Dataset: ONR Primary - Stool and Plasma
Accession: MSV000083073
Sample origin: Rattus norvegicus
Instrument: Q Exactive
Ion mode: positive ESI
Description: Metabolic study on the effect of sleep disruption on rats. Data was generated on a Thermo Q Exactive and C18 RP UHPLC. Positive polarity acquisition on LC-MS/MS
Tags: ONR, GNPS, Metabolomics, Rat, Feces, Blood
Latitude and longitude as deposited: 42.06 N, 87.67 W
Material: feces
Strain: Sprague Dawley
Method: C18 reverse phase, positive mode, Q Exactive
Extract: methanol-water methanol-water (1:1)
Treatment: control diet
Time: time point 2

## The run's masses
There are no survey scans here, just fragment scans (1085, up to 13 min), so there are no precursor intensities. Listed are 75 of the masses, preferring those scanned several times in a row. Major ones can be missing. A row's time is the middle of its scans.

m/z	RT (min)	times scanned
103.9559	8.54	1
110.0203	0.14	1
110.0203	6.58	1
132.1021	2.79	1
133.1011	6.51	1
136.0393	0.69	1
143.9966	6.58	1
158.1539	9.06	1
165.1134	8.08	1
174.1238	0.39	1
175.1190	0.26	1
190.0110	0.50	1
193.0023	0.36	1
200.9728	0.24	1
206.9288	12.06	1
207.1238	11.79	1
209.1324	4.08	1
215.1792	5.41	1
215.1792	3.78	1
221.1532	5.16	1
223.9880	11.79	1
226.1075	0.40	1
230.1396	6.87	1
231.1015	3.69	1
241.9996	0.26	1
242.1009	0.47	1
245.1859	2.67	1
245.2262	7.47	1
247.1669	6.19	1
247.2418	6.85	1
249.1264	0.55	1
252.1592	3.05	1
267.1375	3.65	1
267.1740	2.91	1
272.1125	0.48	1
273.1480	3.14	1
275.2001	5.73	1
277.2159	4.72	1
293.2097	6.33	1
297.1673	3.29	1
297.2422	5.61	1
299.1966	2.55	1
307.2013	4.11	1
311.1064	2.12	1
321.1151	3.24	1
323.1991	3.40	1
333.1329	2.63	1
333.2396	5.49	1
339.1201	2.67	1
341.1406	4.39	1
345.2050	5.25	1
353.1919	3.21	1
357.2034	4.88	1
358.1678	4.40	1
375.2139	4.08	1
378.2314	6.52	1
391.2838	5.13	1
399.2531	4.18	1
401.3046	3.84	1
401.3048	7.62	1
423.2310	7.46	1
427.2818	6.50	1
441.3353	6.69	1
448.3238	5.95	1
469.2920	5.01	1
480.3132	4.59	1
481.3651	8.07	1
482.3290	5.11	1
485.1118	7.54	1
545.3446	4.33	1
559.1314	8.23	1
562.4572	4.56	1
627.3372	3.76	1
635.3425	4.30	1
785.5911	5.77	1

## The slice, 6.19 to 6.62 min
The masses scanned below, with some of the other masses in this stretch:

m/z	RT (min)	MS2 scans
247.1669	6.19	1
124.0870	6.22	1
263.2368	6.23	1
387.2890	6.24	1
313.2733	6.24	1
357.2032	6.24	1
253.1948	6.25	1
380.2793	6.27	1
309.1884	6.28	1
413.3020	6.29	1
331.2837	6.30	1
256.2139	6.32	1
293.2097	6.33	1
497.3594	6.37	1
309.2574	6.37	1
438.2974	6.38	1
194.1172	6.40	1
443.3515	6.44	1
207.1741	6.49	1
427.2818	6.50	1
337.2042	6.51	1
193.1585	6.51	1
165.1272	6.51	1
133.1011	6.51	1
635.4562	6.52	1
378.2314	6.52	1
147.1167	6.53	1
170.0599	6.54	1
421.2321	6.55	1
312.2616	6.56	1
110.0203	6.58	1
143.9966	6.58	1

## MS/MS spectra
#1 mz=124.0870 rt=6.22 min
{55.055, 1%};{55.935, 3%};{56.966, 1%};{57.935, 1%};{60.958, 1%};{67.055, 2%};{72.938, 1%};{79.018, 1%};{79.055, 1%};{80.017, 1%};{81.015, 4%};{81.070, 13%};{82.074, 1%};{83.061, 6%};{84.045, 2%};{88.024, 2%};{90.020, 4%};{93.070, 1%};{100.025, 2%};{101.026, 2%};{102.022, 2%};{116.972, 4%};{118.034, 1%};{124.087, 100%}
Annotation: Composition C6H10N3+; not identified further. A better scan would help confirm this.

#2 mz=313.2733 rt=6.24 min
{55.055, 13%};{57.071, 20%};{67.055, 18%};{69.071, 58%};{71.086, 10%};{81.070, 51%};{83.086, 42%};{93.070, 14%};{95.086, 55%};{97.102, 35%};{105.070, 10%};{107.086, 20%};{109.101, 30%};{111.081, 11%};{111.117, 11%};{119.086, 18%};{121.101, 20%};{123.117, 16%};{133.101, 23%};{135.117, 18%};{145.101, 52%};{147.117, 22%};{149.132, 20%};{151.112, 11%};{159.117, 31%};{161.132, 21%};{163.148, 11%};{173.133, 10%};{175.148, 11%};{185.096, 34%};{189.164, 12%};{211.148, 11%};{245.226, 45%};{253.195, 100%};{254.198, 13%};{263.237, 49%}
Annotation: Composition C19H37O3+; not identified further.
Assigned peaks:
263.237: C18H31O+
245.226: C18H29+
163.148: C12H19+
161.132: C12H17+
159.117: C12H15+
151.112: C10H15O+
149.132: C11H17+
147.117: C11H15+
145.101: C11H13+
135.117: C10H15+
133.101: C10H13+
123.117: C9H15+
121.101: C9H13+
119.086: C9H11+
111.117: C8H15+
111.081: C7H11O+
109.101: C8H13+
107.086: C8H11+
105.070: C8H9+
97.102: C7H13+
95.086: C7H11+
93.070: C7H9+
83.086: C6H11+
81.070: C6H9+
71.086: C5H11+
69.071: C5H9+
67.055: C5H7+
57.071: C4H9+
55.055: C4H7+

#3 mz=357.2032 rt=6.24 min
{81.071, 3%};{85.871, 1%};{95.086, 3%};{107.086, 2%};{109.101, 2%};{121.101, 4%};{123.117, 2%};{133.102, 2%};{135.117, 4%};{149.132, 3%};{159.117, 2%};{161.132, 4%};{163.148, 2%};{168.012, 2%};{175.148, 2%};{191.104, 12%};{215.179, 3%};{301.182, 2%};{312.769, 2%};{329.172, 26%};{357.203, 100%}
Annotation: Ion formula probably C20H30NaO4+. A better scan would help confirm this.
Assigned peaks:
357.203: C20H30NaO4+ (precursor)
329.172: C18H26NaO4+ (loss of C2H4)
215.179: C16H23+
191.104: C10H16NaO2+
175.148: C13H19+
163.148: C12H19+
161.132: C12H17+
159.117: C12H15+
149.132: C11H17+
135.117: C10H15+
133.102: C10H13+
123.117: C9H15+
121.101: C9H13+
109.101: C8H13+
107.086: C8H11+
95.086: C7H11+
81.071: C6H9+

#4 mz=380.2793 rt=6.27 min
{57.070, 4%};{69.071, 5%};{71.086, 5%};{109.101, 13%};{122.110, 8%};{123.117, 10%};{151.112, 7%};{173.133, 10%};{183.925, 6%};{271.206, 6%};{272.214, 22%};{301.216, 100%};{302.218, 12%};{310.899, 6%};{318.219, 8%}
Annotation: C22H38NO4+; most likely C22H34O4 as [M+NH4]+. No structure assigned. Class: Prenol lipids.
Assigned peaks:
301.216: C20H29O2+
272.214: C19H28O+•
271.206: C19H27O+
173.133: C13H17+
151.112: C10H15O+
123.117: C9H15+
109.101: C8H13+
71.086: C5H11+
57.070: C4H9+

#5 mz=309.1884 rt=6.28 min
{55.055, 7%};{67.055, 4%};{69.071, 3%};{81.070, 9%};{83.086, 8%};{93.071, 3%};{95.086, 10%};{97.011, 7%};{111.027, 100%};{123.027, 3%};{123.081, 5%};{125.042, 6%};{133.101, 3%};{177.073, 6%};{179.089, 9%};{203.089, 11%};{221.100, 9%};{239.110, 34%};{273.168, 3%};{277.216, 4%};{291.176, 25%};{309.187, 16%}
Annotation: Formula candidates: C18H29O2S+, score 0.86. Under C18H29O2S+: assigned ions: 277.216 C18H29O2+, 239.110 C13H19O2S+, 221.100 C13H17OS+, 179.089 C11H15S+, 177.073 C11H13S+, 125.042 C7H9S+, 123.081 C8H11O+, 111.027 C6H7S+, 97.011 C5H5S+, 95.086 C7H11+, 83.086 C6H11+, 81.070 C6H9+, 55.055 C4H7+. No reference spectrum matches.

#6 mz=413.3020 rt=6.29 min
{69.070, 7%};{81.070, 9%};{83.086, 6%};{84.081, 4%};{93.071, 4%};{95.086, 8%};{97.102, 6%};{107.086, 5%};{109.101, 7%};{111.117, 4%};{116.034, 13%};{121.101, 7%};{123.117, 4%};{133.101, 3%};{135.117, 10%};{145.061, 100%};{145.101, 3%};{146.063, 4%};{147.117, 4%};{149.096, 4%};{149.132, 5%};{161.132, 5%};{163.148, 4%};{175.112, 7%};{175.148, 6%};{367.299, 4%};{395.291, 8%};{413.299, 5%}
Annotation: Formula candidates: C22H41N2O5+, score 0.75. Top candidate: [M+H]+ of C22H40N2O5. Under C22H41N2O5+: assigned ions: 395.291 C22H39N2O4+, 175.148 C13H19+, 175.112 C12H15O+, 163.148 C12H19+, 161.132 C12H17+, 149.132 C11H17+, 147.117 C11H15+, 145.061 C5H9N2O3+, 135.117 C10H15+, 123.117 C9H15+, 121.101 C9H13+, 116.034 C4H6NO3+, 111.117 C8H15+, 109.101 C8H13+, 107.086 C8H11+, 97.102 C7H13+, 95.086 C7H11+, 83.086 C6H11+, 81.070 C6H9+, 69.070 C5H9+. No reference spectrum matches.

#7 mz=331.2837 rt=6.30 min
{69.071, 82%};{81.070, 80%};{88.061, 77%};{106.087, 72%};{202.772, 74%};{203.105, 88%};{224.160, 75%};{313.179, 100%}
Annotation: Ion formula probably C19H39O4+.

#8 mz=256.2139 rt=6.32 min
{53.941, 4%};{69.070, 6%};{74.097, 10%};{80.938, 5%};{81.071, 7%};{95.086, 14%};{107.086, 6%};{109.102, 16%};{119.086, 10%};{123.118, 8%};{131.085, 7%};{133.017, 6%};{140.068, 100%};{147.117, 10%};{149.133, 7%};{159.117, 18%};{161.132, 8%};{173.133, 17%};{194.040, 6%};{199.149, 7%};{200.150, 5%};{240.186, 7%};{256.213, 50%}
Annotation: Ion formula probably C19H27+. The selected precursor is its M+1 isotope peak.

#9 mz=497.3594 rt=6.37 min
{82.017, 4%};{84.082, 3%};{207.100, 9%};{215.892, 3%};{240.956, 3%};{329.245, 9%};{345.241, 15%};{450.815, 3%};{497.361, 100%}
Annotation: No formula scored well. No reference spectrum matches.

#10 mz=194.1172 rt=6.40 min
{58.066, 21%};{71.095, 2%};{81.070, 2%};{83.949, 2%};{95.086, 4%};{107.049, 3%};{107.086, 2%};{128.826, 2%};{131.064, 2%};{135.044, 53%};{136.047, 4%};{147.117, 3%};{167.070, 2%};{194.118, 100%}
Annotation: [M]+ of C11H16NO2; best candidate, uncertain: (4-carboxyphenyl)methyl-trimethylazanium, C[N+](C)(C)Cc1ccc(C(=O)O)cc1.
Ranked candidates for C11H16NO2 [M]+:
0.56 (4-carboxyphenyl)methyl-trimethylazanium, C[N+](C)(C)Cc1ccc(C(=O)O)cc1
0.06 (3-carboxyphenyl)methyl-trimethylazanium, C[N+](C)(C)Cc1cccc(C(=O)O)c1
0.38 none of these
Assigned peaks:
194.118: C11H16NO2+ (precursor)
135.044: C8H7O2+ (loss of C3H9N)
107.049: C7H7O+ (loss of C4H9NO)
95.086: C7H11+ (loss of C4H5NO2)
58.066: C3H8N+

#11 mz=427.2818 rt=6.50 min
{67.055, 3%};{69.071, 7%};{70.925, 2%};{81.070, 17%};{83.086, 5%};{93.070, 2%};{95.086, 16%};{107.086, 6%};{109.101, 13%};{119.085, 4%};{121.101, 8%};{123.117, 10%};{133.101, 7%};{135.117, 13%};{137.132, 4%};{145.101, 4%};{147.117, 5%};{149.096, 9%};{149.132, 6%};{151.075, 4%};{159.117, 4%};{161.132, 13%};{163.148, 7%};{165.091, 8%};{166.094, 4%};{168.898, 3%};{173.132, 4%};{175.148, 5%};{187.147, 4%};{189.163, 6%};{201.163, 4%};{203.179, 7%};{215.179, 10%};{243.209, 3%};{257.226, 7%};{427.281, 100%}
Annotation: Ion formula probably C25H40NaO4+.
Assigned peaks:
427.281: C25H40NaO4+ (precursor)
257.226: C19H29+
215.179: C16H23+
203.179: C15H23+
201.163: C15H21+
189.163: C14H21+
187.147: C14H19+
175.148: C13H19+
173.132: C13H17+
165.091: C10H13O2+
163.148: C12H19+
161.132: C12H17+
159.117: C12H15+
151.075: C9H11O2+
149.132: C11H17+
149.096: C10H13O+
147.117: C11H15+
145.101: C11H13+
137.132: C10H17+
135.117: C10H15+
133.101: C10H13+
123.117: C9H15+
121.101: C9H13+
119.085: C9H11+
109.101: C8H13+
107.086: C8H11+
95.086: C7H11+
93.070: C7H9+
83.086: C6H11+
81.070: C6H9+
69.071: C5H9+
67.055: C5H7+

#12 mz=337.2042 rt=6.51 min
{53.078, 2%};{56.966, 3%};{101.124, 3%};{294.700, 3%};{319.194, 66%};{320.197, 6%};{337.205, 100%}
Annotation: Losses from the precursor: H2O to 319.194. Formula candidates: C19H30ClN2O+, score 0.16. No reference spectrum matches.

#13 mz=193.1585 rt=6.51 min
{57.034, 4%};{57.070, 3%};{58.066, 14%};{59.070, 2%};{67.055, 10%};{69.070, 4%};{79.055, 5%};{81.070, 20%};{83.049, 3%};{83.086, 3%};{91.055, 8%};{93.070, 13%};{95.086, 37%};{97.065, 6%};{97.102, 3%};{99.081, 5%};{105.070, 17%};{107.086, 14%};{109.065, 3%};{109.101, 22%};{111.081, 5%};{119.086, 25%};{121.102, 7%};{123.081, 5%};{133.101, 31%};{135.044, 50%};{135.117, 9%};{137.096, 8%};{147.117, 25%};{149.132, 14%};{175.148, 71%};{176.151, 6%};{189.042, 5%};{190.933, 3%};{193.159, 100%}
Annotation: C13H21O+; most likely C13H20O as [M+H]+. No structure assigned.
Assigned peaks:
193.159: C13H21O+ (precursor)
175.148: C13H19+ (loss of H2O)
149.132: C11H17+ (loss of C2H4O)
147.117: C11H15+ (loss of C2H6O)
137.096: C9H13O+ (loss of C4H8)
135.117: C10H15+ (loss of C3H6O)
133.101: C10H13+ (loss of C3H8O)
123.081: C8H11O+ (loss of C5H10)
121.102: C9H13+ (loss of C4H8O)
119.086: C9H11+ (loss of C4H10O)
111.081: C7H11O+ (loss of C6H10)
109.101: C8H13+ (loss of C5H8O)
109.065: C7H9O+ (loss of C6H12)
107.086: C8H11+ (loss of C5H10O)
105.070: C8H9+ (loss of C5H12O)
99.081: C6H11O+ (loss of C7H10)
97.065: C6H9O+ (loss of C7H12)
95.086: C7H11+ (loss of C6H10O)
93.070: C7H9+
91.055: C7H7+
83.086: C6H11+
83.049: C5H7O+
81.070: C6H9+
79.055: C6H7+
69.070: C5H9+
67.055: C5H7+
57.034: C3H5O+

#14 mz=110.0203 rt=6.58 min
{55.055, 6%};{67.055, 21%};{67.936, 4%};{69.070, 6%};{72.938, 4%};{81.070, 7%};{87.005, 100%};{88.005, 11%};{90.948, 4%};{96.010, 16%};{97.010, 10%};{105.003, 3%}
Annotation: No formula scored well. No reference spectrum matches.

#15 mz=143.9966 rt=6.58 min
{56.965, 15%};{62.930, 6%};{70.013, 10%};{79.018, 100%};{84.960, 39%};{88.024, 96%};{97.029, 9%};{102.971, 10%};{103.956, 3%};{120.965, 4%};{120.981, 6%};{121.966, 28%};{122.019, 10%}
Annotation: Fragments with one fitting formula: 97.029 C5H5O2+, 79.018 C5H3O+. No formula scored well. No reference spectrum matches.

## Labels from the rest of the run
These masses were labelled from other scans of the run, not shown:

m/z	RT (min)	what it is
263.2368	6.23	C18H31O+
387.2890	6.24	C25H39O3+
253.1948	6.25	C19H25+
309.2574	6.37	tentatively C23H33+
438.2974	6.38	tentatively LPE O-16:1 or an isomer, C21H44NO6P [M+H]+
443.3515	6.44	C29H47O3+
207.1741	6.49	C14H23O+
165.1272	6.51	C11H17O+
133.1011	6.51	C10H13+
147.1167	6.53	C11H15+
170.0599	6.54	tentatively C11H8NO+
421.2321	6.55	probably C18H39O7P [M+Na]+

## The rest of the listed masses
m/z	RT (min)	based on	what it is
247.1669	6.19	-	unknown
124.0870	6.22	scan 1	probably C6H10N3+
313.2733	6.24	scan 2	C19H37O3+
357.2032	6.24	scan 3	tentatively C20H30NaO4+
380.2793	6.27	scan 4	probably C22H34O4 [M+NH4]+
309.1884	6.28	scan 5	unknown
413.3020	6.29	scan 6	unknown
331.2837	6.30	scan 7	tentatively C19H39O4+
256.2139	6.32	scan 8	perhaps an isotope peak of C19H27+
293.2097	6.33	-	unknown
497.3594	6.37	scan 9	unknown
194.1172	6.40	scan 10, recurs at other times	tentatively (4-carboxyphenyl)methyl-trimethylazanium, C11H16NO2 [M]+, usually a lab contaminant (perhaps background, or a peak's tail)
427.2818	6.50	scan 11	tentatively C25H40NaO4+
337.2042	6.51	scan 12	unknown
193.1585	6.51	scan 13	probably C13H20O [M+H]+
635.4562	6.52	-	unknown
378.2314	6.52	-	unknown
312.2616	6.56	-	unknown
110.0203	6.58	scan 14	unknown
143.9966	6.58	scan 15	unknown